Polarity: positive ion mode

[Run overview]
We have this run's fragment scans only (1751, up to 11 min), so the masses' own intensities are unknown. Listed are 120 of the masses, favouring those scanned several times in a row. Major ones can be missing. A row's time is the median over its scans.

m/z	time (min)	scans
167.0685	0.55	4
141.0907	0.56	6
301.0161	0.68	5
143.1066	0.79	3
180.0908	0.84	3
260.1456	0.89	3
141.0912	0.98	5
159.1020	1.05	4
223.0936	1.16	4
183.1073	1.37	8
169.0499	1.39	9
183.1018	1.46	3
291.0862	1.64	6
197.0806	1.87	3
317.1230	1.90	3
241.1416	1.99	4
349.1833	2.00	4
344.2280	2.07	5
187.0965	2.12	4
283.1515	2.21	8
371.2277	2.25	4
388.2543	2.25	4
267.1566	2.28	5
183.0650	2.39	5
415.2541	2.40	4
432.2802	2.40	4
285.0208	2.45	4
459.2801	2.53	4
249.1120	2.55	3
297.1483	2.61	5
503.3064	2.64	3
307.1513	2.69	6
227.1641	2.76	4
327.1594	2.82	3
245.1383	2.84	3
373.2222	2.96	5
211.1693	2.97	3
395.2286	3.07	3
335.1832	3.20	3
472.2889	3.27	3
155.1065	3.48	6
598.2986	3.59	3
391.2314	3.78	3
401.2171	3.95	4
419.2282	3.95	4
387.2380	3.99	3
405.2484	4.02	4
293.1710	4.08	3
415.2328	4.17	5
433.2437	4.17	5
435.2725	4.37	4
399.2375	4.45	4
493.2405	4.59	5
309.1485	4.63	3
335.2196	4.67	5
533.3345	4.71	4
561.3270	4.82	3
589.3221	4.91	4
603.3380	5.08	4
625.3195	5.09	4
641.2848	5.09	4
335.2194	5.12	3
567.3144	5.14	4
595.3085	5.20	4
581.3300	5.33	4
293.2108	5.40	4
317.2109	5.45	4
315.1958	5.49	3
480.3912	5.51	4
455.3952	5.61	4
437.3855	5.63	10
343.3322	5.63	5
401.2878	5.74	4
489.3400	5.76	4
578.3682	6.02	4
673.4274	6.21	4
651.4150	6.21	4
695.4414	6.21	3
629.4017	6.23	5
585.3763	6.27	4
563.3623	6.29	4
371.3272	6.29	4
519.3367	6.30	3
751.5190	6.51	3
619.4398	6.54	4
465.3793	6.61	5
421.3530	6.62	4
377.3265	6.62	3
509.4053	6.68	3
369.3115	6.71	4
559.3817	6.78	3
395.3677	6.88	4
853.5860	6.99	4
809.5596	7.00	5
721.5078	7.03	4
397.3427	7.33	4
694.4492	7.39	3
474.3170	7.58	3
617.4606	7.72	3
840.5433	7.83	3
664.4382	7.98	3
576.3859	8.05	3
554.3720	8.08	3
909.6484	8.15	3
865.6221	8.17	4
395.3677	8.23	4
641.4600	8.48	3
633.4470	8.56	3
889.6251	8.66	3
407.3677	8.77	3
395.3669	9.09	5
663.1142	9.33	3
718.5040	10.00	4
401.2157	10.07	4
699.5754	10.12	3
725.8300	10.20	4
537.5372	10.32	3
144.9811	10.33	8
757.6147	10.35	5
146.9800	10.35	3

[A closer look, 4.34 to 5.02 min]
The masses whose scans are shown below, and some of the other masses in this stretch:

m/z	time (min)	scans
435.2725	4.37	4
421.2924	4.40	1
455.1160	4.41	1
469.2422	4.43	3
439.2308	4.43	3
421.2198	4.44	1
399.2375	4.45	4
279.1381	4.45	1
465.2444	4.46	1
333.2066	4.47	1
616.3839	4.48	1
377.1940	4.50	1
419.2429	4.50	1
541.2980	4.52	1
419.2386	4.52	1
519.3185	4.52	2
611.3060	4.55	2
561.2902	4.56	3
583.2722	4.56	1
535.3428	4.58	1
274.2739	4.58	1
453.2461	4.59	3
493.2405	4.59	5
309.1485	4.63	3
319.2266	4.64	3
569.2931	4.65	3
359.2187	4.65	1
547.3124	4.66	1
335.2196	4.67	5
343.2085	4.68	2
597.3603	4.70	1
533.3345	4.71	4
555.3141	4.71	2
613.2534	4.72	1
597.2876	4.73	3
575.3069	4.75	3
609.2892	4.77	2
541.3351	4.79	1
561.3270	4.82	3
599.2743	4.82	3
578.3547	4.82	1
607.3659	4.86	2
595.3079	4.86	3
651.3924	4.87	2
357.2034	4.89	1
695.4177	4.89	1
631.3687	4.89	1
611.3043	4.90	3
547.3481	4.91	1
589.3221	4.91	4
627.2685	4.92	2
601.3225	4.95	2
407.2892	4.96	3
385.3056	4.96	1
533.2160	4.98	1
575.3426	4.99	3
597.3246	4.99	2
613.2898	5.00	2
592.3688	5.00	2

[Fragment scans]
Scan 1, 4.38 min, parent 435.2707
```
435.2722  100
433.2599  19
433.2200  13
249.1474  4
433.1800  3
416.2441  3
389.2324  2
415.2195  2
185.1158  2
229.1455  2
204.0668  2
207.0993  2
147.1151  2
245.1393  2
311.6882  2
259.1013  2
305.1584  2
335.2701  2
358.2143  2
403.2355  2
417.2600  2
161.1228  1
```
Best ion formula, uncertain: C23H40NaO6+. This scan alone may not settle the call.

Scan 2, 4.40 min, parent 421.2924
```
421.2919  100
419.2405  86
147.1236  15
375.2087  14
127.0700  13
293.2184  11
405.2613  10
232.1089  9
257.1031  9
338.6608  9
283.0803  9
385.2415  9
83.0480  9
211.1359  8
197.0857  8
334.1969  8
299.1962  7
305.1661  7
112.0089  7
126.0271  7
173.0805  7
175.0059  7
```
Best ion formula, uncertain: C25H41O5+. This scan alone may not settle the call.

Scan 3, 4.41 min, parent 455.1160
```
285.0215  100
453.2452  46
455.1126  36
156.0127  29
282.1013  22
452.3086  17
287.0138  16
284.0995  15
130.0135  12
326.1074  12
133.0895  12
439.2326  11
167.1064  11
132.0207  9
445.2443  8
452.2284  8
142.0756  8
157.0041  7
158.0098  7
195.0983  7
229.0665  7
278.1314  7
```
Likely formula C19H23ClN4O5S ([M+H]+, ion C19H24ClN4O5S+). This scan alone may not settle the call.
Assigned peaks: 455.1126: C19H24ClN4O5S+ (precursor) | 326.1074: C15H21ClN3OS+ (loss of C4H3NO4) | 287.0138: C12H12ClO4S+ (loss of C7H12N4O) | 284.0995: C9H19ClN3O5+ (loss of C10H5NS) | 282.1013: C15H19ClO3+• | 157.0041: C7H6ClO2+ | 132.0207: C5H7ClNO+ | 130.0135: C4H4NO4+
Chance of each structure for C19H23ClN4O5S [M+H]+: O=C(O)CCCCCCCC(=O)Nc1ccc(S(=O)(=O)Nc2ccc(Cl)nn2)cc1 (in silico): 13% | none of these: 87%

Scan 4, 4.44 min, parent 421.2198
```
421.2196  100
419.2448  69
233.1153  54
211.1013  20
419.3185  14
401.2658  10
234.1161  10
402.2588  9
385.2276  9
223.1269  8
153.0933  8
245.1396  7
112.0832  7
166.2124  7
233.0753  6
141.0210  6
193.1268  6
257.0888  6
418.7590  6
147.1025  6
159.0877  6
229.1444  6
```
Best ion formula, uncertain: C21H34NaO7+. This scan alone may not settle the call.

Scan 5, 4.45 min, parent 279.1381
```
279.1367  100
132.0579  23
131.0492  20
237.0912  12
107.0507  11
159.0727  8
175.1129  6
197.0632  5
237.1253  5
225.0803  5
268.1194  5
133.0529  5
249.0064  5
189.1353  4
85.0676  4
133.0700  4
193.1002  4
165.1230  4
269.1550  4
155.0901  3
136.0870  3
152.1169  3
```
Best ion formula, uncertain: C19H19O2+. This scan alone may not settle the call.

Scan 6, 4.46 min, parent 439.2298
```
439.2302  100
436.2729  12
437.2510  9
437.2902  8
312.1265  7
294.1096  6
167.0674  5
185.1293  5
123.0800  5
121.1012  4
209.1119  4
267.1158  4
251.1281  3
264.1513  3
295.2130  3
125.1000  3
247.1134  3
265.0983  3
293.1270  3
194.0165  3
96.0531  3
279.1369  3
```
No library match. Formula: undetermined. Low-mass fragments fit 121.1012 C9H13+.

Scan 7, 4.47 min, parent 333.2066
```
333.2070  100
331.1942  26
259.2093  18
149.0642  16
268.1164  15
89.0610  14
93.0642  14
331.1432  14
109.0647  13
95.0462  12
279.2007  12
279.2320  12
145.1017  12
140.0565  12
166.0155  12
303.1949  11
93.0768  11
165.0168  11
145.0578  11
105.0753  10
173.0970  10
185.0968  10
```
Best ion formula, uncertain: C20H29O4+. This scan alone may not settle the call.

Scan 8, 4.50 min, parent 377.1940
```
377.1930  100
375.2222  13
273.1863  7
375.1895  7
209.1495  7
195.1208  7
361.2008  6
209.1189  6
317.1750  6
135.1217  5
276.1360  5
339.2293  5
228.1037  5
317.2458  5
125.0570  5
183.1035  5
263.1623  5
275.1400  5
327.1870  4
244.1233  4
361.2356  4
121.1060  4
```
Best ion formula, uncertain: C19H30NaO6+. This ion alone may not settle the call.

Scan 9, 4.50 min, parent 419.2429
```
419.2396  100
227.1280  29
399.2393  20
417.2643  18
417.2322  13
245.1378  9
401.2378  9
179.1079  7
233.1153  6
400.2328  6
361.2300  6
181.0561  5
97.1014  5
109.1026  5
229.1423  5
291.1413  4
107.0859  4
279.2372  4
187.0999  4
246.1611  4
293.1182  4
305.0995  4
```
Best ion formula, uncertain: C24H35O6+.

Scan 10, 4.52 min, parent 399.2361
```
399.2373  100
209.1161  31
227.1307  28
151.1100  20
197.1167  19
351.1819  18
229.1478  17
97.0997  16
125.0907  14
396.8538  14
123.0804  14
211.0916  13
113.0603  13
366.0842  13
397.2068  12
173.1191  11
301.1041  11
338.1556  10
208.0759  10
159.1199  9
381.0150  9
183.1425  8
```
Best ion formula, uncertain: C21H35O7+. This scan alone may not settle the call.

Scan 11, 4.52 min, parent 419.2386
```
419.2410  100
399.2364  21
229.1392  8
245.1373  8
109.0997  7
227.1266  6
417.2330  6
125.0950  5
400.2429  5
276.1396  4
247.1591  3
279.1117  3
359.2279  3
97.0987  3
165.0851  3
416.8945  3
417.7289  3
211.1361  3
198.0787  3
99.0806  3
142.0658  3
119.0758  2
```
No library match. Formula: undetermined. Low-mass fragments fit 99.0806 C6H11O+.

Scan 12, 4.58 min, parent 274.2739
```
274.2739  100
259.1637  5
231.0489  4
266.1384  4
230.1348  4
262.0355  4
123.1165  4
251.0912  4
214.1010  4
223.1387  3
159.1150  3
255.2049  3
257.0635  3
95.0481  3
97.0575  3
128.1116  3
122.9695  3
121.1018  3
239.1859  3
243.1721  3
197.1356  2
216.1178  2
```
Best ion formula, uncertain: C16H36NO2+.

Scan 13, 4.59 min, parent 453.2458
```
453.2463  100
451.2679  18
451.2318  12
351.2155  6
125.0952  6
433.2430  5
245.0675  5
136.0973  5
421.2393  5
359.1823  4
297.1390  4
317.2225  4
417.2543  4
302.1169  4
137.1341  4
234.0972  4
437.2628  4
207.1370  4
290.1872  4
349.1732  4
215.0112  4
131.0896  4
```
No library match. Formula: undetermined. Low-mass fragments fit 136.0973 C5H14NO3+.

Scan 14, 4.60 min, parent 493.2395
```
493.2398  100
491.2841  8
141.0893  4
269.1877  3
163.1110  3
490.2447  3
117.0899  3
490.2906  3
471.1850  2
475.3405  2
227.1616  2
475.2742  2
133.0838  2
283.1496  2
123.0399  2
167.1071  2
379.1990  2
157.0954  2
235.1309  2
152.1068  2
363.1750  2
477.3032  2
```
Best ion formula, uncertain: C24H38NaO9+. This ion alone may not settle the call.

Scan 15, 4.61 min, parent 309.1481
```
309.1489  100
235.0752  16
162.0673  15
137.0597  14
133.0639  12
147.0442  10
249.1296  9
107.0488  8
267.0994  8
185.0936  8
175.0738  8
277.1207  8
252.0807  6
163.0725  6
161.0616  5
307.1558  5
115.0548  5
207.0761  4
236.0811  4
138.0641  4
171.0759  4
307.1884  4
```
Ion formula C20H21O3+; adduct and structure open. This scan alone may not settle the call.

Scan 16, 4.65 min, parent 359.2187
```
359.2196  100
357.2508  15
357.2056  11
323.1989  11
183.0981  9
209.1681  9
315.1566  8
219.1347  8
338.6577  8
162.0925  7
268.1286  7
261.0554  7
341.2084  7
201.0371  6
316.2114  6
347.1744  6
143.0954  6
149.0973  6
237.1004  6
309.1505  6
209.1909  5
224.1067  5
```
Likely formula C20H32O4 ([M+Na]+, ion C20H32NaO4+).

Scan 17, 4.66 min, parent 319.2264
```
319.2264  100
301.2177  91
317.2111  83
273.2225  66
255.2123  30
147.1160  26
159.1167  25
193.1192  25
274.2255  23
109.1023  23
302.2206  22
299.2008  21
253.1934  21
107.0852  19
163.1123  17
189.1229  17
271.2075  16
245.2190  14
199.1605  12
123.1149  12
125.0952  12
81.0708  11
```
Ion formula C20H31O3+; adduct and structure open. This scan alone may not settle the call.

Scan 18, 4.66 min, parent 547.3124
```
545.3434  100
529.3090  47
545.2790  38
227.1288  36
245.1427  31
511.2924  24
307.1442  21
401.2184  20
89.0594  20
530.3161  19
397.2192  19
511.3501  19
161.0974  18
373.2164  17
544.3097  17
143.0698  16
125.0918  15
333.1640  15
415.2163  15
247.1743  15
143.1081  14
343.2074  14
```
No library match. Formula: undetermined. Low-mass fragments fit 89.0594 C4H9O2+.

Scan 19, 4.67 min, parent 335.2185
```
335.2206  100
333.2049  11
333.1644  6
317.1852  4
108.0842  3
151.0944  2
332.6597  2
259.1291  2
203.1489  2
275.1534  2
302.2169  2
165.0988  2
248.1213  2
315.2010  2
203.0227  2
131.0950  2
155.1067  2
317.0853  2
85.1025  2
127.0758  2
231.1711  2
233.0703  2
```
Best ion formula, uncertain: C18H32NaO4+. This scan alone may not settle the call.

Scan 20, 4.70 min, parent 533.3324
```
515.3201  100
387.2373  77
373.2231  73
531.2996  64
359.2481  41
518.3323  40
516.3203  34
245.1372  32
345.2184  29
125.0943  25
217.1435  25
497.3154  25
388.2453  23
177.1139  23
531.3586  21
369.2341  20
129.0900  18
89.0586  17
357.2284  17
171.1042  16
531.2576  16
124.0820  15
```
Best ion formula, uncertain: C27H49O10+. The call may need more than this one scan.

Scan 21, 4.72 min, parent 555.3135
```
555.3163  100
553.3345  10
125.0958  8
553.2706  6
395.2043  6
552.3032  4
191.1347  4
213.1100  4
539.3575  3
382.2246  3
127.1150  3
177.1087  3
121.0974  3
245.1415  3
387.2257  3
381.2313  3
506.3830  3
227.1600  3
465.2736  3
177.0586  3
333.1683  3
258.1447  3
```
Best ion formula, uncertain: C27H48NaO10+. This ion alone may not settle the call.

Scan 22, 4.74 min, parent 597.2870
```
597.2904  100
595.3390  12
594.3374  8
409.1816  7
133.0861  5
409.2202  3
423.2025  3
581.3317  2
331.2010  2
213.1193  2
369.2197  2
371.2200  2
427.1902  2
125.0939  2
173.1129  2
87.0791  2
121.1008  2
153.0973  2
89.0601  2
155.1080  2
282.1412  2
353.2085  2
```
Best ion formula, uncertain: C28H46NaO12+. This scan alone may not settle the call.

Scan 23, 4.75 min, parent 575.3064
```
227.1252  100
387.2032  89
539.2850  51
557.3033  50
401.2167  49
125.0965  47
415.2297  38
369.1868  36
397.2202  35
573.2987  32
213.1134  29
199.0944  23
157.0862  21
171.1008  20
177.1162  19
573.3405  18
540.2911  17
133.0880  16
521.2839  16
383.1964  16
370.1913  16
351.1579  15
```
Best ion formula, uncertain: C28H47O12+. This scan alone may not settle the call.

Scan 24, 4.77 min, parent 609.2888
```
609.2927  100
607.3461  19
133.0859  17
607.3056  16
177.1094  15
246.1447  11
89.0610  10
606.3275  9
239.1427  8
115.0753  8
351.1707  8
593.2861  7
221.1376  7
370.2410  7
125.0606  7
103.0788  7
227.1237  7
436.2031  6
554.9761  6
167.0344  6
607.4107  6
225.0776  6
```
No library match. Formula: undetermined. Low-mass fragments fit 133.0859 C6H13O3+, 115.0753 C6H11O2+.

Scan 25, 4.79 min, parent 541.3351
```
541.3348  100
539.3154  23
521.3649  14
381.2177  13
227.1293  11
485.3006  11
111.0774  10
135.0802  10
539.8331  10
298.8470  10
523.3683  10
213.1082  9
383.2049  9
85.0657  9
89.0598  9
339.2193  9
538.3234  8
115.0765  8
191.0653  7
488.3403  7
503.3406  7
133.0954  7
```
Best ion formula, uncertain: C27H50NaO9+. This ion alone may not settle the call.

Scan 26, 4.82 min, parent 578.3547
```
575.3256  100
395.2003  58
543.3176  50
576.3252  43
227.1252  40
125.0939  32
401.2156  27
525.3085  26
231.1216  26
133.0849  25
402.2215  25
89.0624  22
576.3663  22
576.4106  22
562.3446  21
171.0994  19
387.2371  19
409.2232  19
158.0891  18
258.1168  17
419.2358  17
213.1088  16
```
Best ion formula, uncertain: C28H52NO11+. This scan alone may not settle the call.

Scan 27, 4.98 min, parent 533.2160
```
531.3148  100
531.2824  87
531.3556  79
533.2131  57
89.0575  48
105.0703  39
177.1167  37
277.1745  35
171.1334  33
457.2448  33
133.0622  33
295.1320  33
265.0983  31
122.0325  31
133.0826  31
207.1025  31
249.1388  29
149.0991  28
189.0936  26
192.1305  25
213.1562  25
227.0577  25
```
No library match. Formula: undetermined. Low-mass fragments fit 105.0703 C8H9+.

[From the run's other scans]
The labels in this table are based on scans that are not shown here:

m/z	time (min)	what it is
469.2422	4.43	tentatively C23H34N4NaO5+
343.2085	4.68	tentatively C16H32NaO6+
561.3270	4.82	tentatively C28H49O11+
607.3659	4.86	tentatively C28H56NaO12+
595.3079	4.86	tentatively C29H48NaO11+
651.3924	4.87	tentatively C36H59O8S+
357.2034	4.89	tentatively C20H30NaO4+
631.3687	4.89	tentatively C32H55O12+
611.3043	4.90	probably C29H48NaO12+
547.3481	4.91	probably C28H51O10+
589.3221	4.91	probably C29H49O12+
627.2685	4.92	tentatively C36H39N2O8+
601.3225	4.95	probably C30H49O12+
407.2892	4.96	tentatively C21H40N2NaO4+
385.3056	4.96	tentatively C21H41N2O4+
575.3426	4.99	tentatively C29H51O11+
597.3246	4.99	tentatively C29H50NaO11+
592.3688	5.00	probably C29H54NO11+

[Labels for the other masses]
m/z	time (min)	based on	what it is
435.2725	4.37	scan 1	tentatively C23H40NaO6+
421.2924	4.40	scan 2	tentatively C25H41O5+
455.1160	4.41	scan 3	probably C19H23ClN4O5S [M+H]+
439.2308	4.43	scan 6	no label
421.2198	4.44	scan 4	tentatively C21H34NaO7+
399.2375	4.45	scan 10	tentatively C21H35O7+
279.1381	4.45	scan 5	tentatively C19H19O2+
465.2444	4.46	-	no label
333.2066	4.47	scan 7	tentatively C20H29O4+
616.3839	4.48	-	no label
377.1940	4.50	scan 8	tentatively C19H30NaO6+
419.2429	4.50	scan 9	tentatively C24H35O6+
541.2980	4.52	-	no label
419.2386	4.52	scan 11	no label
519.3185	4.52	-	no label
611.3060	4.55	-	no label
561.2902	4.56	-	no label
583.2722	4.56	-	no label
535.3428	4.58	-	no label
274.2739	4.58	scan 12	tentatively C16H36NO2+
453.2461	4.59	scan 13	no label
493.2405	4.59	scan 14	tentatively C24H38NaO9+
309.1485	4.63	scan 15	probably C20H21O3+
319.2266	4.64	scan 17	probably C20H31O3+
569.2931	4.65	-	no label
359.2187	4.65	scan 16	probably C20H32O4 [M+Na]+
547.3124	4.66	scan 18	no label
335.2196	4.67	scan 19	tentatively C18H32NaO4+
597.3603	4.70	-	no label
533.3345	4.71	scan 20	tentatively C27H49O10+
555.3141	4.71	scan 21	tentatively C27H48NaO10+
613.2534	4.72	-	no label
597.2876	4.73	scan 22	tentatively C28H46NaO12+
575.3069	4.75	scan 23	tentatively C28H47O12+
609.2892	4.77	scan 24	no label
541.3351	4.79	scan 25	tentatively C27H50NaO9+
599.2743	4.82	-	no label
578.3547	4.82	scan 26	tentatively C28H52NO11+
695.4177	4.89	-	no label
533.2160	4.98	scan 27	no label
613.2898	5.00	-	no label